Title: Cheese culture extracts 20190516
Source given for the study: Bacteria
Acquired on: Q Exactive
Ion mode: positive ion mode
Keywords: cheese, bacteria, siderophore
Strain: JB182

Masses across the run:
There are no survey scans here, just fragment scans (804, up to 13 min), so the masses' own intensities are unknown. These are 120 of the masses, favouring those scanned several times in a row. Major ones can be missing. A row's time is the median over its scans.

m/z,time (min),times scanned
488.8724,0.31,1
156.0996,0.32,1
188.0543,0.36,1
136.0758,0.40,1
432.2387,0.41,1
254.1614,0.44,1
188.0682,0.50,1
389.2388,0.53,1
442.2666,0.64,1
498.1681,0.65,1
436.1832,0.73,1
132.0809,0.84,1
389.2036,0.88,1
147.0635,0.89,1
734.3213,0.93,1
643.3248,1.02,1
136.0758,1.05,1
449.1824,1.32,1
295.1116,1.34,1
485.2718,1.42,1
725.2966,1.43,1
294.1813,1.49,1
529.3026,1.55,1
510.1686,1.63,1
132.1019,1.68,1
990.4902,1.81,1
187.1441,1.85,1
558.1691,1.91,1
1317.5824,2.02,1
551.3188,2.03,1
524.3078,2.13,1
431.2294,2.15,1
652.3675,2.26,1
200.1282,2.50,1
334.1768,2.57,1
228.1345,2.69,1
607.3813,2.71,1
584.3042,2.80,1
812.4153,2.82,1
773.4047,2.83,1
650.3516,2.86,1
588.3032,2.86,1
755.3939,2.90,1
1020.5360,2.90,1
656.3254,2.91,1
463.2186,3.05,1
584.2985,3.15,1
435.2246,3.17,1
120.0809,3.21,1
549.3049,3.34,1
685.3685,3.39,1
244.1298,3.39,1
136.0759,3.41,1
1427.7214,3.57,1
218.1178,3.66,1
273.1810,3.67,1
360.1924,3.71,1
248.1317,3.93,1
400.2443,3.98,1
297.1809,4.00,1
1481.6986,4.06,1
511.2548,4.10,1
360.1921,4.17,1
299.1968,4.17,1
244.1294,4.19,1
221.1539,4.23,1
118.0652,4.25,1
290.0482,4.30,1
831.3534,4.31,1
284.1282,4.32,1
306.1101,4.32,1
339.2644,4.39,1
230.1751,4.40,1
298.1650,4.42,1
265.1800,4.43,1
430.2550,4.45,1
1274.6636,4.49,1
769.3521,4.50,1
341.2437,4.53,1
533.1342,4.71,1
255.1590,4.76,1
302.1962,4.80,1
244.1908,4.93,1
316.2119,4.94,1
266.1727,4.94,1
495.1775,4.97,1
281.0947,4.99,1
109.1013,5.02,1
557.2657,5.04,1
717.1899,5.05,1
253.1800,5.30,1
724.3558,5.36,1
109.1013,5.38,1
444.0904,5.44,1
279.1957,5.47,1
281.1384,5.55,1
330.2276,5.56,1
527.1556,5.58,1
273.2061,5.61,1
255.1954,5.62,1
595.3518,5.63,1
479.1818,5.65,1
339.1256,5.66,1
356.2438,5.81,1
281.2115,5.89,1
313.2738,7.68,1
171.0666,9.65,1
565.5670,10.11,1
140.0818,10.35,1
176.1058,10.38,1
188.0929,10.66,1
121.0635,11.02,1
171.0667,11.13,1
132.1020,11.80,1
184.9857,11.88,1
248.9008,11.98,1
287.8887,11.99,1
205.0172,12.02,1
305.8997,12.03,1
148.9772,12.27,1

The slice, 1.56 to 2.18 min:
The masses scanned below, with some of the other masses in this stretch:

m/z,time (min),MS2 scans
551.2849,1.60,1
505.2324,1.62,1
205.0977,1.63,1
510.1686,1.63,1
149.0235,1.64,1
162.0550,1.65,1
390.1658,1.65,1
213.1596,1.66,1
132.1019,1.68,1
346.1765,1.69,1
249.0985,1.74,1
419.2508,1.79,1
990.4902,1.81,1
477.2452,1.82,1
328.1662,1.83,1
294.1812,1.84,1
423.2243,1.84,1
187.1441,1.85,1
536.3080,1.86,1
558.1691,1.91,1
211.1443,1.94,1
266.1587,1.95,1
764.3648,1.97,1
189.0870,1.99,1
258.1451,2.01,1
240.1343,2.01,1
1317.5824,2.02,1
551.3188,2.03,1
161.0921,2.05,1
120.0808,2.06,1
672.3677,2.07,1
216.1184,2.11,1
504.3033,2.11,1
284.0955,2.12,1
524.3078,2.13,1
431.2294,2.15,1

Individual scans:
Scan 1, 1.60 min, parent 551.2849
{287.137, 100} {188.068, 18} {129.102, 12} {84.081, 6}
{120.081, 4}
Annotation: Ion formula C28H40N4NaO6+; adduct and structure open. This ion alone may not settle the call. Confidence 0.91.
Fragment ions: m/z 287.137 C14H20N2NaO3+; m/z 188.068 C9H11NNaO2+; m/z 129.102 C6H13N2O+; m/z 120.081 C8H10N+; m/z 84.081 C5H10N+

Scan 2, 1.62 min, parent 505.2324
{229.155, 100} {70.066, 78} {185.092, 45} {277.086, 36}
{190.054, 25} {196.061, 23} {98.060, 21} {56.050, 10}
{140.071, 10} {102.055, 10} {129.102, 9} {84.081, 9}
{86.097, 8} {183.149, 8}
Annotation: Ion C21H37N4O8S+, likely [M+H]+ of C21H36N4O8S; structure open. Confidence 0.80.
Fragment ions: m/z 229.155 C11H21N2O3+; m/z 196.061 C9H10NO4+; m/z 190.054 C7H12NO3S+; m/z 185.092 C8H13N2O3+; m/z 183.149 C10H19N2O+; m/z 140.071 C7H10NO2+; m/z 129.102 C6H13N2O+; m/z 102.055 C4H8NO2+; m/z 98.060 C5H8NO+; m/z 86.097 C5H12N+; m/z 84.081 C5H10N+; m/z 70.066 C4H8N+; m/z 56.050 C3H6N+

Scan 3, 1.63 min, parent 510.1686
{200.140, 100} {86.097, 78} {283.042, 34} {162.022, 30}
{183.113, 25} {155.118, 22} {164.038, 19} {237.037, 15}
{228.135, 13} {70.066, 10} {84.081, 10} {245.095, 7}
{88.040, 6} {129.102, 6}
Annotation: By mass alone: 155.118 C8H15N2O+, 129.102 C6H13N2O+, 88.040 C3H6NO2+, 86.097 C5H12N+, 84.081 C5H10N+, 70.066 C4H8N+. Possible markers: 86.097 (leucine or isoleucine immonium).

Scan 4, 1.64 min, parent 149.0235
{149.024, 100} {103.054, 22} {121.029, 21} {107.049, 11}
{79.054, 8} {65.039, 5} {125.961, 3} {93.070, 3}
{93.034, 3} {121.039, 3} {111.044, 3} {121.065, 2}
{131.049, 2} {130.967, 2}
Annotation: Ion formula C8H5O3+; adduct and structure open.

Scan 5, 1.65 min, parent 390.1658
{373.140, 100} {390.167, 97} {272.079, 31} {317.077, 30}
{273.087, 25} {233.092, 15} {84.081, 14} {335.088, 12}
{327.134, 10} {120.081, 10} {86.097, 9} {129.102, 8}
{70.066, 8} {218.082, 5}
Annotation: Ion formula C19H24N3O6+; adduct and structure open. Confidence 0.97.
Fragment ions: m/z 390.167 C19H24N3O6+ (precursor); m/z 373.140 C19H21N2O6+ (NH3 lost); m/z 327.134 C18H19N2O4+ (CH5NO2 lost); m/z 317.077 C15H13N2O6+ (C4H11N lost); m/z 273.087 C14H13N2O4+; m/z 272.079 C14H12N2O4+•; m/z 233.092 C12H13N2O3+; m/z 218.082 C12H12NO3+; m/z 129.102 C6H13N2O+; m/z 120.081 C8H10N+; m/z 86.097 C5H12N+; m/z 84.081 C5H10N+; m/z 70.066 C4H8N+

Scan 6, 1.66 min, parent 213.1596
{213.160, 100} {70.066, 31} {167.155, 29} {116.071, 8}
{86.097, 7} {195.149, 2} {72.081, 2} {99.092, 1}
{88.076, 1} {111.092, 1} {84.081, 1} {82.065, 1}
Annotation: Ion formula C11H21N2O2+; adduct and structure open. Confidence 1.00.
Fragment ions: m/z 213.160 C11H21N2O2+ (precursor); m/z 195.149 C11H19N2O+ (H2O lost); m/z 167.155 C10H19N2+ (CH2O2 lost); m/z 116.071 C5H10NO2+ (C6H11N lost); m/z 99.092 C5H11N2+; m/z 86.097 C5H12N+; m/z 72.081 C4H10N+; m/z 70.066 C4H8N+

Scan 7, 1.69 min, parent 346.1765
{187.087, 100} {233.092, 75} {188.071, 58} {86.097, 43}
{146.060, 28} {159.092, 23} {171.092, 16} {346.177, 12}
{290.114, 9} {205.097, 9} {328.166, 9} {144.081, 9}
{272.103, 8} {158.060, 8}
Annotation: Ion C18H24N3O4+, likely [M+H]+ of C18H23N3O4; structure open. Confidence 0.88. Class: Carboxylic acids and derivatives.
Fragment ions: m/z 346.177 C18H24N3O4+ (precursor); m/z 328.166 C18H22N3O3+ (H2O lost); m/z 290.114 C14H16N3O4+ (C4H8 lost); m/z 272.103 C14H14N3O3+ (C4H10O lost); m/z 233.092 C12H13N2O3+; m/z 205.097 C11H13N2O2+; m/z 188.071 C11H10NO2+; m/z 187.087 C11H11N2O+; m/z 171.092 C11H11N2+; m/z 159.092 C10H11N2+; m/z 158.060 C10H8NO+; m/z 146.060 C9H8NO+; m/z 144.081 C10H10N+; m/z 86.097 C5H12N+

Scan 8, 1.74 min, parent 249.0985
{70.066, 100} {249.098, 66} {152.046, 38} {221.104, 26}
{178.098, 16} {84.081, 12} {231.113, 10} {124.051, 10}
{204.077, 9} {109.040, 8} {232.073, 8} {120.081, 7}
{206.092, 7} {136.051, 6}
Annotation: Ion formula C11H13N4O3+; adduct and structure open. Confidence 0.98.
Fragment ions: m/z 249.098 C11H13N4O3+ (precursor); m/z 232.073 C11H10N3O3+ (NH3 lost); m/z 221.104 C10H13N4O2+ (CO lost); m/z 206.092 C10H12N3O2+ (HNCO lost); m/z 204.077 C10H10N3O2+ (CH3NO lost); m/z 178.098 C9H12N3O+ (C2HNO2 lost); m/z 152.046 C6H6N3O2+ (C5H7NO lost); m/z 136.051 C6H6N3O+; m/z 124.051 C5H6N3O+; m/z 120.081 C8H10N+; m/z 109.040 C5H5N2O+; m/z 84.081 C5H10N+; m/z 70.066 C4H8N+

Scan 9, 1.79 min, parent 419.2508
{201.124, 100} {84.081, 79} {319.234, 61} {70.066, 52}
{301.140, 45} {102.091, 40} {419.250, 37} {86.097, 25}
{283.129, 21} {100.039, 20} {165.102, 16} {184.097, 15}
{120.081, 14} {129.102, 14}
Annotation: Ion formula C18H35N4O7+; adduct and structure open. Confidence 0.98.
Fragment ions: m/z 419.250 C18H35N4O7+ (precursor); m/z 319.234 C14H31N4O4+; m/z 301.140 C13H21N2O6+; m/z 201.124 C9H17N2O3+; m/z 184.097 C9H14NO3+; m/z 165.102 C9H13N2O+; m/z 129.102 C6H13N2O+; m/z 120.081 C8H10N+; m/z 102.091 C5H12NO+; m/z 100.039 C4H6NO2+; m/z 86.097 C5H12N+; m/z 84.081 C5H10N+; m/z 70.066 C4H8N+

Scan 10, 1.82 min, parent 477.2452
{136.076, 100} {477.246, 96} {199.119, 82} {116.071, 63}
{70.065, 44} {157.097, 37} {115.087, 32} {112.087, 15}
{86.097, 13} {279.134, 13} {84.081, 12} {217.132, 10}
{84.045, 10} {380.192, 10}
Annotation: Ion C22H33N6O6+, likely [M+H]+ of C22H32N6O6; structure open. Confidence 1.00.
Fragment ions: m/z 477.246 C22H33N6O6+ (precursor); m/z 380.192 C17H26N5O5+ (C5H7NO lost); m/z 279.134 C14H19N2O4+; m/z 217.132 C11H15N5+•; m/z 199.119 C8H15N4O2+; m/z 157.097 C7H13N2O2+; m/z 136.076 C8H10NO+; m/z 116.071 C5H10NO2+; m/z 115.087 C5H11N2O+; m/z 112.087 C5H10N3+; m/z 86.097 C5H12N+; m/z 84.081 C5H10N+; m/z 84.045 C4H6NO+; m/z 70.065 C4H8N+

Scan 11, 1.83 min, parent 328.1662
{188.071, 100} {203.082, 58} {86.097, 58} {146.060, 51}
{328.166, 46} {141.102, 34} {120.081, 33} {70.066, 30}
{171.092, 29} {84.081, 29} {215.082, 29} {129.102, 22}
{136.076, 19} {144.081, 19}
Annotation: Ion formula probably C18H22N3O3+. Confidence 0.54.
Fragment ions: m/z 328.166 C18H22N3O3+ (precursor); m/z 215.082 C12H11N2O2+; m/z 203.082 C11H11N2O2+; m/z 188.071 C11H10NO2+; m/z 171.092 C11H11N2+; m/z 146.060 C9H8NO+; m/z 144.081 C10H10N+; m/z 141.102 C7H13N2O+; m/z 136.076 C8H10NO+; m/z 129.102 C6H13N2O+; m/z 120.081 C8H10N+; m/z 86.097 C5H12N+; m/z 84.081 C5H10N+; m/z 70.066 C4H8N+

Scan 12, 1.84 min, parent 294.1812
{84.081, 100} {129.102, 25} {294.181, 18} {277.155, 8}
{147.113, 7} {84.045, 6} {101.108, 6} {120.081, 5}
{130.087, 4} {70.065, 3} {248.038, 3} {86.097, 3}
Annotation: Ion formula C15H24N3O3+; adduct and structure open. Confidence 1.00. Class: Carboxylic acids and derivatives.
Fragment ions: m/z 294.181 C15H24N3O3+ (precursor); m/z 277.155 C15H21N2O3+ (NH3 lost); m/z 147.113 C6H15N2O2+; m/z 130.087 C6H12NO2+; m/z 129.102 C6H13N2O+; m/z 120.081 C8H10N+; m/z 101.108 C5H13N2+; m/z 84.081 C5H10N+; m/z 84.045 C4H6NO+

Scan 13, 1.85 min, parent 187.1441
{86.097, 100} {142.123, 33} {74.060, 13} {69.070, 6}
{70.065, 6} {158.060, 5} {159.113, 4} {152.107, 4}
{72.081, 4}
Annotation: Ion formula C9H19N2O2+; adduct and structure open. Confidence 0.96.
Fragment ions: m/z 159.113 C7H15N2O2+ (C2H4 lost); m/z 152.107 C9H14NO+ (H2O + NH3 lost); m/z 142.123 C8H16NO+ (CH3NO lost); m/z 86.097 C5H12N+; m/z 74.060 C3H8NO+; m/z 70.065 C4H8N+; m/z 69.070 C5H9+

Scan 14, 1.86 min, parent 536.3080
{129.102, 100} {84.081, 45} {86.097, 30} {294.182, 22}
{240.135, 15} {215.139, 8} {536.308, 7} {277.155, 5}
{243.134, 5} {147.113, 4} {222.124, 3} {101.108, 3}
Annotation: Ion C26H42N5O7+, likely [M+H]+ of C26H41N5O7; structure open. Confidence 0.98.
Fragment ions: m/z 536.308 C26H42N5O7+ (precursor); m/z 294.182 C15H24N3O3+; m/z 277.155 C15H21N2O3+; m/z 243.134 C11H19N2O4+; m/z 240.135 C11H18N3O3+; m/z 215.139 C10H19N2O3+; m/z 147.113 C6H15N2O2+; m/z 129.102 C6H13N2O+; m/z 86.097 C5H12N+; m/z 84.081 C5H10N+
Ranked candidates for C26H41N5O7 [M+H]+: CCC(C)C(N)C(=O)NC(CCC(=O)O)C(=O)NC(CCCCN)C(=O)NC(Cc1ccccc1)C(=O)O (in silico) (0.20); none of these (0.80)

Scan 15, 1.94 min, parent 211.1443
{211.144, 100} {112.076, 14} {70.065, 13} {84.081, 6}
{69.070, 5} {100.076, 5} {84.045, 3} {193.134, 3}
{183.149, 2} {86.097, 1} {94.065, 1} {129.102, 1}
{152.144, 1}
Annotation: Ion formula C11H19N2O2+; adduct and structure open. Confidence 1.00.
Fragment ions: m/z 211.144 C11H19N2O2+ (precursor); m/z 193.134 C11H17N2O+ (H2O lost); m/z 183.149 C10H19N2O+ (CO lost); m/z 152.144 C10H18N+ (CHNO2 lost); m/z 129.102 C6H13N2O+ (C5H6O lost); m/z 112.076 C6H10NO+ (C5H9NO lost); m/z 100.076 C5H10NO+; m/z 94.065 C6H8N+; m/z 86.097 C5H12N+; m/z 84.081 C5H10N+; m/z 84.045 C4H6NO+; m/z 70.065 C4H8N+; m/z 69.070 C5H9+

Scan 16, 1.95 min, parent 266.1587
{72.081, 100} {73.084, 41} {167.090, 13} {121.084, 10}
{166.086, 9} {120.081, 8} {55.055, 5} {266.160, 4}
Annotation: By mass alone: 120.081 C8H10N+, 72.081 C4H10N+, 55.055 C4H7+.

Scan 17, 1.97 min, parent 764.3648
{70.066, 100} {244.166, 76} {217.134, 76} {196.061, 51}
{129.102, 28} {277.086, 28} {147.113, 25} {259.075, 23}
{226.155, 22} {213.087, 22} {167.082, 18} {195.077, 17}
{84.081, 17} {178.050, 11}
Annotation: Ion C35H54N7O10S+, likely [M+H]+ of C35H53N7O10S; structure open. Confidence 0.95.
Fragment ions: m/z 244.166 C11H22N3O3+; m/z 226.155 C11H20N3O2+; m/z 217.134 C13H17N2O+; m/z 213.087 C9H13N2O4+; m/z 195.077 C9H11N2O3+; m/z 167.082 C8H11N2O2+; m/z 147.113 C6H15N2O2+; m/z 129.102 C6H13N2O+; m/z 84.081 C5H10N+; m/z 70.066 C4H8N+
Ranked candidates for C35H53N7O10S [M+H]+: CS(=O)CCC(NC(=O)C(N)CCC(=O)O)C(=O)N1CCCC1C(=O)NC(Cc1ccccc1)C(=O)N1CCCC1C(=O)NC(CCCCN)C(=O)O (in silico) (0.10); none of these (0.90)

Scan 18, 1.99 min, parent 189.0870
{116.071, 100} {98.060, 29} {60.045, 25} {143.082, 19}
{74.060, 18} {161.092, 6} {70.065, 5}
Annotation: Ion formula C7H13N2O4+; adduct and structure open. Confidence 0.99.
Fragment ions: m/z 161.092 C6H13N2O3+ (CO lost); m/z 143.082 C6H11N2O2+ (CH2O2 lost); m/z 116.071 C5H10NO2+ (C2H3NO2 lost); m/z 98.060 C5H8NO+ (C2H5NO3 lost); m/z 74.060 C3H8NO+; m/z 70.065 C4H8N+; m/z 60.045 C2H6NO+

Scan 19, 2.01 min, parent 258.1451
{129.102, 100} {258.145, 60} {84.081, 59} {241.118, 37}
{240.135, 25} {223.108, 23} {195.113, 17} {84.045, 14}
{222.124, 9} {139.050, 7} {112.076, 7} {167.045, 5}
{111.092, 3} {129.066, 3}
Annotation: Ion formula C11H20N3O4+; adduct and structure open. Confidence 1.00.
Fragment ions: m/z 258.145 C11H20N3O4+ (precursor); m/z 241.118 C11H17N2O4+ (NH3 lost); m/z 240.135 C11H18N3O3+ (H2O lost); m/z 223.108 C11H15N2O3+ (H2O + NH3 lost); m/z 222.124 C11H16N3O2+ (2 H2O lost); m/z 195.113 C10H15N2O2+ (CH5NO2 lost); m/z 139.050 C6H7N2O2+; m/z 129.102 C6H13N2O+; m/z 112.076 C6H10NO+; m/z 84.081 C5H10N+; m/z 84.045 C4H6NO+

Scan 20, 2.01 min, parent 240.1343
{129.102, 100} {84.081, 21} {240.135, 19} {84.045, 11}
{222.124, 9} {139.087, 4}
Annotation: Ion formula C11H18N3O3+; adduct and structure open. Confidence 0.91.
Fragment ions: m/z 240.135 C11H18N3O3+ (precursor); m/z 222.124 C11H16N3O2+ (H2O lost); m/z 139.087 C7H11N2O+; m/z 129.102 C6H13N2O+; m/z 84.081 C5H10N+; m/z 84.045 C4H6NO+

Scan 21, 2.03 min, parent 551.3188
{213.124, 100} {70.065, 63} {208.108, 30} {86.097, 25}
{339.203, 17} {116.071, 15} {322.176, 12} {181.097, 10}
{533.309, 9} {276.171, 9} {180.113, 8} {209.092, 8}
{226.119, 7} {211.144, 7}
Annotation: Ion C26H43N6O7+, likely [M+H]+ of C26H42N6O7; structure open. Confidence 0.99.
Fragment ions: m/z 533.309 C26H41N6O6+ (H2O lost); m/z 339.203 C16H27N4O4+; m/z 322.176 C16H24N3O4+; m/z 276.171 C15H22N3O2+; m/z 226.119 C10H16N3O3+; m/z 213.124 C10H17N2O3+; m/z 211.144 C11H19N2O2+; m/z 209.092 C10H13N2O3+; m/z 208.108 C10H14N3O2+; m/z 181.097 C9H13N2O2+; m/z 180.113 C9H14N3O+; m/z 116.071 C5H10NO2+; m/z 86.097 C5H12N+; m/z 70.065 C4H8N+
Ranked candidates for C26H42N6O7 [M+H]+: CC(C)CC(NC(=O)C1CCCN1C(=O)C(N)CCC(N)=O)C(=O)N1CCCC1C(=O)N1CCCC1C(=O)O (in silico) (0.08); CCC(C)C(NC(=O)C(CCC(N)=O)NC(=O)C1CCCN1)C(=O)N1CCCC1C(=O)N1CCCC1C(=O)O (in silico) (0.03); CCC(C)C(NC(=O)C1CCCN1C(=O)C(N)CCC(N)=O)C(=O)N1CCCC1C(=O)N1CCCC1C(=O)O (in silico) (0.03); none of these (0.86)

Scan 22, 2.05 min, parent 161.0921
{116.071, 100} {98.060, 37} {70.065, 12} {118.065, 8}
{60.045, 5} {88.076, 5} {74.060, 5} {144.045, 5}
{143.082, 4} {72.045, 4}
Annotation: Ion C6H13N2O3+, likely [M+H]+ of C6H12N2O3; structure open. Confidence 0.95.
Fragment ions: m/z 143.082 C6H11N2O2+ (H2O lost); m/z 116.071 C5H10NO2+ (CH3NO lost); m/z 98.060 C5H8NO+ (CH5NO2 lost); m/z 88.076 C4H10NO+ (C2H3NO2 lost); m/z 74.060 C3H8NO+ (C3H5NO2 lost); m/z 70.065 C4H8N+ (C2H5NO3 lost); m/z 60.045 C2H6NO+
Ranked candidates for C6H12N2O3 [M+H]+: 3-hydroxy-2-(2-oxopropylamino)propanamide, CC(=O)CNC(CO)C(N)=O (0.17); none of these (0.83)

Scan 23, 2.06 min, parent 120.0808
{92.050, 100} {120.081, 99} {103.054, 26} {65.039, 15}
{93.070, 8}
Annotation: Ion formula C8H10N+; adduct and structure open. Confidence 1.00.
Fragment ions: m/z 120.081 C8H10N+ (precursor); m/z 103.054 C8H7+ (NH3 lost); m/z 93.070 C7H9+ (HCN lost); m/z 92.050 C6H6N+ (C2H4 lost); m/z 65.039 C5H5+ (C3H5N lost)

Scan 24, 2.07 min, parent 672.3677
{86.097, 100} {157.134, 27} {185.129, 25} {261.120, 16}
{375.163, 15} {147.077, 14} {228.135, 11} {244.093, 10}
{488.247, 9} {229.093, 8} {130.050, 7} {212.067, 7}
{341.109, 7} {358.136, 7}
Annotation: By mass alone: 157.134 C8H17N2O+, 147.077 C5H11N2O3+, 130.050 C5H8NO3+, 86.097 C5H12N+. Candidate ion formulas, none certain: C28H50N9O10+ 0.16.

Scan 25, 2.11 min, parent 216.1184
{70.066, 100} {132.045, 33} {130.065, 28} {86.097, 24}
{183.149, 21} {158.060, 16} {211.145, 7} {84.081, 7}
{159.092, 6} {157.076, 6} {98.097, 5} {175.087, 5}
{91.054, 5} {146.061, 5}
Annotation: By mass alone: 98.097 C6H12N+, 86.097 C5H12N+, 84.081 C5H10N+, 70.066 C4H8N+. Possible markers: 86.097 (leucine or isoleucine immonium), 70.066 (proline immonium).

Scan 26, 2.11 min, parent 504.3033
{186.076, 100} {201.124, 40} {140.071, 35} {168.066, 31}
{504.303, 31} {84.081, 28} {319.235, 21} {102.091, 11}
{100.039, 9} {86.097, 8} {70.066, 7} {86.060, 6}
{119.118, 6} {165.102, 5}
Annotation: By mass alone: 168.066 C8H10NO3+, 165.102 C9H13N2O+, 140.071 C7H10NO2+, 119.118 C5H15N2O+, 102.091 C5H12NO+, 100.039 C4H6NO2+, 86.097 C5H12N+, 86.060 C4H8NO+, 84.081 C5H10N+, 70.066 C4H8N+. Possible markers: 84.081 (lysine or pipecolate immonium). Candidate ion formulas, none certain: C22H42N5O8+ 0.34.

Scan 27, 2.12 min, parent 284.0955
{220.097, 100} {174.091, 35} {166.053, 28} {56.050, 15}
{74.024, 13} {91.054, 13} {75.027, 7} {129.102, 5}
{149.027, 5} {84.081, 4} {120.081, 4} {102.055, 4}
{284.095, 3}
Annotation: Ion C13H18NO4S+, likely [M+H]+ of C13H17NO4S; structure open. Confidence 0.99.
Fragment ions: m/z 284.095 C13H18NO4S+ (precursor); m/z 220.097 C12H14NO3+ (CH4OS lost); m/z 174.091 C11H12NO+; m/z 166.053 C5H12NO3S+; m/z 149.027 C5H9O3S+; m/z 120.081 C8H10N+; m/z 102.055 C4H8NO2+; m/z 91.054 C7H7+; m/z 84.081 C5H10N+; m/z 75.027 C3H7S+; m/z 74.024 C2H4NO2+; m/z 56.050 C3H6N+
Ranked candidates for C13H17NO4S [M+H]+: 4-methylsulfinyl-2-[(2-phenylacetyl)amino]butanoic acid, CS(=O)CCC(NC(=O)Cc1ccccc1)C(=O)O (in silico) (0.22); none of these (0.78)

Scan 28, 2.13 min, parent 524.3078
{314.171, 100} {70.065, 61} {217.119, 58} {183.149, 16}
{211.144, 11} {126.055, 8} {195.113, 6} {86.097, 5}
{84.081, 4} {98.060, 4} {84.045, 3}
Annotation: Ion C25H42N5O7+, likely [M+H]+ of C25H41N5O7; structure open. Confidence 0.98.
Fragment ions: m/z 314.171 C14H24N3O5+; m/z 217.119 C9H17N2O4+; m/z 211.144 C11H19N2O2+; m/z 195.113 C10H15N2O2+; m/z 183.149 C10H19N2O+; m/z 126.055 C6H8NO2+; m/z 86.097 C5H12N+; m/z 84.081 C5H10N+; m/z 70.065 C4H8N+
Ranked candidates for C25H41N5O7 [M+H]+: CCC(C)C(NC(=O)C1CCCN1)C(=O)N1CCCC1C(=O)N1CCCC1C(=O)NC(C(=O)O)C(C)O (in silico) (0.13); none of these (0.87)

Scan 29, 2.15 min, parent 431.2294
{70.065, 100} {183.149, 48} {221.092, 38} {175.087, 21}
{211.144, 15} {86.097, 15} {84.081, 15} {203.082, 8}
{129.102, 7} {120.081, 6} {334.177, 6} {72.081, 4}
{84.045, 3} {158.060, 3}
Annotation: Ion C22H31N4O5+, likely [M+H]+ of C22H30N4O5; structure open. Confidence 0.99.
Fragment ions: m/z 334.177 C17H24N3O4+ (C5H7NO lost); m/z 221.092 C11H13N2O3+; m/z 211.144 C11H19N2O2+; m/z 203.082 C11H11N2O2+; m/z 183.149 C10H19N2O+; m/z 175.087 C10H11N2O+; m/z 129.102 C6H13N2O+; m/z 120.081 C8H10N+; m/z 86.097 C5H12N+; m/z 84.081 C5H10N+; m/z 70.065 C4H8N+

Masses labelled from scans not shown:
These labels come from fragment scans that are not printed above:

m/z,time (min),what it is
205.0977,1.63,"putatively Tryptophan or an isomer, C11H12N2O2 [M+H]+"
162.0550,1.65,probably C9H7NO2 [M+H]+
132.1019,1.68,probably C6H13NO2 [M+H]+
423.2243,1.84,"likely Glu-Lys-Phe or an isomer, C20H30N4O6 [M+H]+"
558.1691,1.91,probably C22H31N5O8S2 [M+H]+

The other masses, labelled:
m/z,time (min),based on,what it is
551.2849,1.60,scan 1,probably C28H40N4NaO6+
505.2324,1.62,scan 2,probably C21H36N4O8S [M+H]+
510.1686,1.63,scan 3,unassigned
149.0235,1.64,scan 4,probably C8H5O3+
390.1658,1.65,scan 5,C19H24N3O6+
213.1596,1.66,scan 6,C11H21N2O2+
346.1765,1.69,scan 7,probably C18H23N3O4 [M+H]+
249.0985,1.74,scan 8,C11H13N4O3+
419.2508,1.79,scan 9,C18H35N4O7+
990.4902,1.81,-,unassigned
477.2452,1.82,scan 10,probably C22H32N6O6 [M+H]+
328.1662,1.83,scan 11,tentatively C18H22N3O3+
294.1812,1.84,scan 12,C15H24N3O3+
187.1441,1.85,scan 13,C9H19N2O2+
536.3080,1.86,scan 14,probably C26H41N5O7 [M+H]+
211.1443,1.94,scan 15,C11H19N2O2+
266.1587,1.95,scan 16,unassigned
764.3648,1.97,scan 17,probably C35H53N7O10S [M+H]+
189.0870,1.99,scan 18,C7H13N2O4+
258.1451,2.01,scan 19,C11H20N3O4+
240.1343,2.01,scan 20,C11H18N3O3+
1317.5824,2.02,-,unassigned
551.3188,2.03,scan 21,probably C26H42N6O7 [M+H]+
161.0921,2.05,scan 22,probably C6H12N2O3 [M+H]+
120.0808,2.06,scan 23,C8H10N+
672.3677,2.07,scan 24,unassigned
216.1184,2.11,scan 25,unassigned
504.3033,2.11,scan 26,unassigned
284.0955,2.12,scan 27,probably C13H17NO4S [M+H]+
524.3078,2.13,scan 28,probably C25H41N5O7 [M+H]+
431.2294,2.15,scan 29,probably C22H30N4O5 [M+H]+